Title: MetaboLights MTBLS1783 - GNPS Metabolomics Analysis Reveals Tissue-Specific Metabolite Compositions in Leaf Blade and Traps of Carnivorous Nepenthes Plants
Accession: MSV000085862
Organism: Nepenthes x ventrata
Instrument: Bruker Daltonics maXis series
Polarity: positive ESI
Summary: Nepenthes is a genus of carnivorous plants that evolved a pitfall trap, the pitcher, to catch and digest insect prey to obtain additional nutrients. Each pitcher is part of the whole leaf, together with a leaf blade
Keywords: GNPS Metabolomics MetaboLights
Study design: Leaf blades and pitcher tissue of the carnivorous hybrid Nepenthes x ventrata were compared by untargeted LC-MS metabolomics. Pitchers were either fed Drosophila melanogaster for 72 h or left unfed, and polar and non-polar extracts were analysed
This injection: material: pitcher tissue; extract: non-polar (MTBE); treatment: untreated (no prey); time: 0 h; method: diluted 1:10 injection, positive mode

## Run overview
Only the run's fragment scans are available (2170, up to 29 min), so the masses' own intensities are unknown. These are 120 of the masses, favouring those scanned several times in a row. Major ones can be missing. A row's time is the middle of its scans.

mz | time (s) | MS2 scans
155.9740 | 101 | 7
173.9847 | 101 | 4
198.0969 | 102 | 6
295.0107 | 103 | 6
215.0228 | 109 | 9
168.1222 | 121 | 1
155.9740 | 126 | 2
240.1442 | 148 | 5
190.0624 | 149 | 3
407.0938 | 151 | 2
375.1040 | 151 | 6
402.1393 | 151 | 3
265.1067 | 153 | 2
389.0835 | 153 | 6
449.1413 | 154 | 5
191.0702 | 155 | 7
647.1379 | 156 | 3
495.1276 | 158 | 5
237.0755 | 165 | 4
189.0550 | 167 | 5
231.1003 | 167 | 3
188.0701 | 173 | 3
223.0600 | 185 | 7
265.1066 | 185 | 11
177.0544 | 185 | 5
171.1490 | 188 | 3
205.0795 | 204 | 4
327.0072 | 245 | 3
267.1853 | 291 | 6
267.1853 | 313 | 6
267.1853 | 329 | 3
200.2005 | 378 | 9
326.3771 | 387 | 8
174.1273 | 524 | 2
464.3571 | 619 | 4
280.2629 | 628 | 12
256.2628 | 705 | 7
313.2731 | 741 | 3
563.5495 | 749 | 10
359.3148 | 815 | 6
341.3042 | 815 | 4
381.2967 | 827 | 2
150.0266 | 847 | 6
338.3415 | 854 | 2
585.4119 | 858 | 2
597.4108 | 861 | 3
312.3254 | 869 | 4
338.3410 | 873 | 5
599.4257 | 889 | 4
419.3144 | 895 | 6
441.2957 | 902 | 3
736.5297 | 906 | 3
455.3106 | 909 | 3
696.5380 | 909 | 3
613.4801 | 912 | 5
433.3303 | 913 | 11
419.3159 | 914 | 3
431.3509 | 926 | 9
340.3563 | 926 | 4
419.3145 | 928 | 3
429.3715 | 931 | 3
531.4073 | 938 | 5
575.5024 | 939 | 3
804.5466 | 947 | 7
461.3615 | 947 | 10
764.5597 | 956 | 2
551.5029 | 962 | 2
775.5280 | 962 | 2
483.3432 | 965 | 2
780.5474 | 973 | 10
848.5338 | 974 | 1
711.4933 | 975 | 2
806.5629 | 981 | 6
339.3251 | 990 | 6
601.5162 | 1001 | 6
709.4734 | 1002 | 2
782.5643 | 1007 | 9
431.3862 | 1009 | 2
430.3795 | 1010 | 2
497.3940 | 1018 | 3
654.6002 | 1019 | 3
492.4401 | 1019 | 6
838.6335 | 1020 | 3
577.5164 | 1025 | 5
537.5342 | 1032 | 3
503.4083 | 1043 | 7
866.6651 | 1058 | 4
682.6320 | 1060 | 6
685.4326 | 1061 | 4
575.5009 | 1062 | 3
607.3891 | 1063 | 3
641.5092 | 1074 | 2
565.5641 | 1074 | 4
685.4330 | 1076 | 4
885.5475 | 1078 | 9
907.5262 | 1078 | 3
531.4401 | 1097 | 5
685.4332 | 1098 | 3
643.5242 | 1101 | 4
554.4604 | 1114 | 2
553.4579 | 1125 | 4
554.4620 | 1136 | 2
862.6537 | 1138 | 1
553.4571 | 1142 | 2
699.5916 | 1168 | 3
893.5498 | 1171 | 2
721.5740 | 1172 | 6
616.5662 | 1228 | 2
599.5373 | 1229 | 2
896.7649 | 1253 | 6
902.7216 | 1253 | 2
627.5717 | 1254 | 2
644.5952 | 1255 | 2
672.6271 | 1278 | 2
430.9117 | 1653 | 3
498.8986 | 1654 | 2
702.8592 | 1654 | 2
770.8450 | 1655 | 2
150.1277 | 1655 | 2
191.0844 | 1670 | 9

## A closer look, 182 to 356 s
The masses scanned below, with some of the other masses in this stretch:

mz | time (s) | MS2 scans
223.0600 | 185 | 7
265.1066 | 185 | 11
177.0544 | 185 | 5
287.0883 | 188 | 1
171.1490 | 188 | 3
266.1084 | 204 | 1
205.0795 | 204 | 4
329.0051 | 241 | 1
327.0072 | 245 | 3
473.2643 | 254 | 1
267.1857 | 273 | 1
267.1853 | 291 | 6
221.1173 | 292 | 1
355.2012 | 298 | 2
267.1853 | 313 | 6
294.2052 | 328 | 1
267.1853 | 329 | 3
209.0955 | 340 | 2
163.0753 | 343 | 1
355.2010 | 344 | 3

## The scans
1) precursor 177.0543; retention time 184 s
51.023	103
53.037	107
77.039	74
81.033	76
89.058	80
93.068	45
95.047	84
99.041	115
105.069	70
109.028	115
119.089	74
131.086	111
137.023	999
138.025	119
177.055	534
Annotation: Assigned product ions: 137.023 C7H5O3+, 109.028 C6H5O2+, 51.023 C4H3+. Ion C10H9O3+, likely [M+H]+ of C10H8O3; structure open.
Chance of each structure for C10H8O3 [M+H]+: spiro[1,3-benzodioxole-2,2'-3H-furan], C1=COC2(C1)Oc1ccccc1O2 0.08; 8-Hydroxy-2-methyl-4H-1-benzopyran-4-one, Cc1cc(=O)c2cccc(O)c2o1 0.04; something else 0.88

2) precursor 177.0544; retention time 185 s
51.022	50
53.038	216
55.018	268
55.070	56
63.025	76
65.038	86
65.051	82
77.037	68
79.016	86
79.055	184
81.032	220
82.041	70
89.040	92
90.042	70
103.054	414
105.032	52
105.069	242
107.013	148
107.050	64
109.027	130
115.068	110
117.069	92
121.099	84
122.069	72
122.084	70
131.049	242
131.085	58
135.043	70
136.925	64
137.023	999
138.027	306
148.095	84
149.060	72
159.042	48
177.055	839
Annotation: Fragment formulas: 137.023 C7H5O3+, 105.069 C8H9+, 103.054 C8H7+, 55.018 C3H3O+. Ion C10H9O3+, likely [M+H]+ of C10H8O3; structure open.
Chance of each structure for C10H8O3 [M+H]+: 5-hydroxy-2-methylchromone, Cc1cc(=O)c2c(O)cccc2o1 0.16; 8-Hydroxy-2-methyl-4H-1-benzopyran-4-one, Cc1cc(=O)c2cccc(O)c2o1 0.05; 7-Hydroxy-2-methyl-4H-chromen-4-one, Cc1cc(=O)c2ccc(O)cc2o1 0.04; something else 0.75

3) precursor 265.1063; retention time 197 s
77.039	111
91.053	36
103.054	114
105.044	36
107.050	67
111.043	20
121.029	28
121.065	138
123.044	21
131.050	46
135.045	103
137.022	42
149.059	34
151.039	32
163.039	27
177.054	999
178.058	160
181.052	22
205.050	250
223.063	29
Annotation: Losses from the precursor: C6H10O5 to 103.054. Assigned ions: 205.050 C11H9O4+, 177.054 C10H9O3+, 135.045 C8H7O2+, 121.065 C8H9O+, 103.054 C8H7+, 77.039 C6H5+. Ion C14H17O5+, likely [M+H]+ of C14H16O5; structure open.

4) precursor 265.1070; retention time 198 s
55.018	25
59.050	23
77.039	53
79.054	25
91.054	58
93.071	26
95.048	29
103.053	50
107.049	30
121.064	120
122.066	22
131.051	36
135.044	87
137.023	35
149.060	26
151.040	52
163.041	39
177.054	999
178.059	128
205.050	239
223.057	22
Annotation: Peaks explained: 205.050 C11H9O4+, 177.054 C10H9O3+. Ion C14H17O5+, likely [M+H]+ of C14H16O5; structure open.

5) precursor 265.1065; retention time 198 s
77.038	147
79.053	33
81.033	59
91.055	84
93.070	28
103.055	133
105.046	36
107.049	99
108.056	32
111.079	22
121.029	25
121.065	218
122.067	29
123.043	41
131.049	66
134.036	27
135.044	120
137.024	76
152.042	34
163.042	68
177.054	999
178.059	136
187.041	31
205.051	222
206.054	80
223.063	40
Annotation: Losses from the precursor: C6H10O5 to 103.055. Assigned ions: 205.051 C11H9O4+, 177.054 C10H9O3+, 121.065 C8H9O+. Ion C14H17O5+, likely [M+H]+ of C14H16O5; structure open.

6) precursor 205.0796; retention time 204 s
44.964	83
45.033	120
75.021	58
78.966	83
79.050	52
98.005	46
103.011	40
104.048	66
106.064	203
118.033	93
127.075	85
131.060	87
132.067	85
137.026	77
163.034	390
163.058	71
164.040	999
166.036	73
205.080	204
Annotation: Losses from the precursor: C3H6 to 163.034. Ion formula probably C11H13N2S+. This scan alone may not settle the call.

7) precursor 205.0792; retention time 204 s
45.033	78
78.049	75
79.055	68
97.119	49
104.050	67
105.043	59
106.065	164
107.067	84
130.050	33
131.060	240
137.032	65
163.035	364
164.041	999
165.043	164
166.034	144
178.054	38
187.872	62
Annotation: Ion C11H13N2S+, likely [M+H]+ of C11H12N2S; structure open. This scan alone may not settle the call.
Chance of each structure for C11H12N2S [M+H]+: 1-methyl-2-prop-2-enylsulfanylbenzimidazole, C=CCSc1nc2ccccc2n1C 0.19; something else 0.81

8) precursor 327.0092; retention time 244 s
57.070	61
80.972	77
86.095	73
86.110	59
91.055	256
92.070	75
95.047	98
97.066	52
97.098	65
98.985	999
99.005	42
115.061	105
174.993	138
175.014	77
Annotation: Ion formula probably C9H19Cl3O4P+. This scan alone may not settle the call.

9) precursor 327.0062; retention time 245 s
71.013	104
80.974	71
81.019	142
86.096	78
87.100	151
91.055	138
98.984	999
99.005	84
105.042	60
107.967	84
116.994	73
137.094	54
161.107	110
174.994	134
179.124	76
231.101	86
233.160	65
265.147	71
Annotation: Ion formula probably C9H19Cl3O4P+.

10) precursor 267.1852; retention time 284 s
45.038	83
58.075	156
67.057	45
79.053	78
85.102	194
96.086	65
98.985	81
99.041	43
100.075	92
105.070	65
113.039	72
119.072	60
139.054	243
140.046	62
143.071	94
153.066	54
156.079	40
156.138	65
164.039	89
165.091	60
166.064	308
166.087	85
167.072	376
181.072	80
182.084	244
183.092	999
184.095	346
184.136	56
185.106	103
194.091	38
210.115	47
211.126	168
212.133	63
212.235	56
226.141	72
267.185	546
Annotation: Assigned ions: 183.092 C12H11N2+, 166.064 C12H8N+. Ion C18H23N2+, likely [M+H]+ of C18H22N2; structure open.

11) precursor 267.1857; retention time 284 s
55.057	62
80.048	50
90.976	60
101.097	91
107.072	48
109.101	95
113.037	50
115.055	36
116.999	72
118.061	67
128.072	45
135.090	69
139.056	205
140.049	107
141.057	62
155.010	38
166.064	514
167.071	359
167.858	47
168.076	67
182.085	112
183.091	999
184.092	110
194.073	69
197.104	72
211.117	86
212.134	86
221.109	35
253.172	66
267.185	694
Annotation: Ion C18H23N2+, likely [M+H]+ of C18H22N2; structure open. This scan alone may not settle the call.
Chance of each structure for C18H22N2 [M+H]+: CC(C)CC(C)N=C1C=CC(=Nc2ccccc2)C=C1 0.10; N,N-di(propan-2-yl)-9H-carbazol-1-amine, CC(C)N(c1cccc2c1[nH]c1ccccc12)C(C)C 0.05; something else 0.85

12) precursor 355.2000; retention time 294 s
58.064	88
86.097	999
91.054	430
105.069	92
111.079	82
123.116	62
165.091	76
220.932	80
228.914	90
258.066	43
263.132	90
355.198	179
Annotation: Ion formula probably C21H27N2O3+. This scan alone may not settle the call.

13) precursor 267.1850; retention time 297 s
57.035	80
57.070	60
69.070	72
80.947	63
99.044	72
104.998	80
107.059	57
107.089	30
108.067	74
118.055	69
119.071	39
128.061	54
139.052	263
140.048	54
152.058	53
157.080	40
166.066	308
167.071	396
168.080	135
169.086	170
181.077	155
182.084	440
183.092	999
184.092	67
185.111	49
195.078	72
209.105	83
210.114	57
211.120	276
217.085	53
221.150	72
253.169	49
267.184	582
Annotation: Ion C18H23N2+, likely [M+H]+ of C18H22N2; structure open. This scan alone may not settle the call.

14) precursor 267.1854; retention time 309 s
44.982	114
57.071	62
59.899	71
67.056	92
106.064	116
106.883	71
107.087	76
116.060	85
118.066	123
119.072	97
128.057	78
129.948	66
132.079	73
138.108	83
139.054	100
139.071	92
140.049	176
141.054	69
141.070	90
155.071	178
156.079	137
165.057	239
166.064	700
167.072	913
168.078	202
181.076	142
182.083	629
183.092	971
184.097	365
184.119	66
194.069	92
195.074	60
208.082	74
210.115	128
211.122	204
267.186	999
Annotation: Losses from the precursor: C4H8 to 211.122. Assigned ions: 211.122 C14H15N2+, 183.092 C12H11N2+, 166.064 C12H8N+, 140.049 C10H6N+. Ion C18H23N2+, likely [M+H]+ of C18H22N2; structure open.

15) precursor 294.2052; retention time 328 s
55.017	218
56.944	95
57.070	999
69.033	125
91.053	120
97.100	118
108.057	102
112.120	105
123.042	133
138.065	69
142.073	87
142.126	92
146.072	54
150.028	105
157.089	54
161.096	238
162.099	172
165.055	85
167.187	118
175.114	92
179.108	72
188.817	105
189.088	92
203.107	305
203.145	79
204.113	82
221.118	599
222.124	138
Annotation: Assigned ions: 221.118 C13H17O3+, 161.096 C11H13O+, 97.100 C7H13+, 69.033 C4H5O+, 57.070 C4H9+, 55.017 C3H3O+. Composition C17H28NO3+; not identified further.

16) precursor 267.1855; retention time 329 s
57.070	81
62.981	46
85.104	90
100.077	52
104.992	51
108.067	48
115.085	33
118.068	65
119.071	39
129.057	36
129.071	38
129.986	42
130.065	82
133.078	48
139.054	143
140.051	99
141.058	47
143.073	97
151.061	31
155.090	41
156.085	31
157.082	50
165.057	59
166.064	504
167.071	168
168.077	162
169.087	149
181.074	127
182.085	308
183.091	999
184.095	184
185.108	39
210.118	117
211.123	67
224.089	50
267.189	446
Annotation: Composition C18H23N2+; not identified further. This scan alone may not settle the call.

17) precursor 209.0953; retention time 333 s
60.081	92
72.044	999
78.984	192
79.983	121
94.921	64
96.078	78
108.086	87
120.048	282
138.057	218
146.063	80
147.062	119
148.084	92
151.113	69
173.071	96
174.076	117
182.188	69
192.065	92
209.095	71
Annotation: Peaks explained: 138.057 C4H12NO2S+, 120.048 C4H10NOS+, 72.044 C3H6NO+. Ion C7H17N2O3S+, likely [M+H]+ of C7H16N2O3S; structure open.

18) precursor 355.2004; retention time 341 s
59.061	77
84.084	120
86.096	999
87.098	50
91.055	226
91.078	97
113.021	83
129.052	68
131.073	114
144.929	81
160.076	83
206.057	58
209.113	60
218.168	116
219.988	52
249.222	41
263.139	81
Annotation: Ion formula probably C21H27N2O3+. This scan alone may not settle the call.

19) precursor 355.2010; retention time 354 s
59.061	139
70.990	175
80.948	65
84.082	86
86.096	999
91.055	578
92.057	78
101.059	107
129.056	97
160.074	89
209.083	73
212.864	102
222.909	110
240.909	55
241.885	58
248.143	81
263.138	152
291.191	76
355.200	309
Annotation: Composition C21H27N2O3+; not identified further. This scan alone may not settle the call.

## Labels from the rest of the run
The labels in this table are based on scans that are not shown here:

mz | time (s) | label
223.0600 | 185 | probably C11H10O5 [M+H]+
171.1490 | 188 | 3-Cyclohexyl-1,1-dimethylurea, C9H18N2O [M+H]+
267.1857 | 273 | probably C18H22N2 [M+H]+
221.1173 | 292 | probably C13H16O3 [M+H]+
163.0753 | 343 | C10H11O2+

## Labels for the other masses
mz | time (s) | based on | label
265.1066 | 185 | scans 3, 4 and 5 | probably C14H16O5 [M+H]+
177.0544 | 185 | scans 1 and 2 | probably C10H8O3 [M+H]+
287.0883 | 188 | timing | probably [M+Na]+ of the molecule that gives 265.1066 (C14H16O5)
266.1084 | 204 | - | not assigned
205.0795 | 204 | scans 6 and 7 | probably C11H12N2S [M+H]+
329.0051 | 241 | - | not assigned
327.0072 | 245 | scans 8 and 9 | tentatively C9H19Cl3O4P+
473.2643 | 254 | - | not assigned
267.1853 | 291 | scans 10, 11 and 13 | probably C18H22N2 [M+H]+
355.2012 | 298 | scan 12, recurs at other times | tentatively C21H27N2O3+ (perhaps background, or a peak's tail)
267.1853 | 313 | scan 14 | probably C18H22N2 [M+H]+
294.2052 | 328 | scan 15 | C17H28NO3+
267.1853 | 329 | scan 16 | probably C18H23N2+
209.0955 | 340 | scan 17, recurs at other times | probably C7H16N2O3S [M+H]+ (perhaps background, or a peak's tail)
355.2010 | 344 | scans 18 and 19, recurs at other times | tentatively C21H27N2O3+ (perhaps background, or a peak's tail)

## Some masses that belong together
- At 185 s, 2 masses probably come from one molecule, C14H16O5: 265.1066 [M+H]+ and 287.0883 [M+Na]+.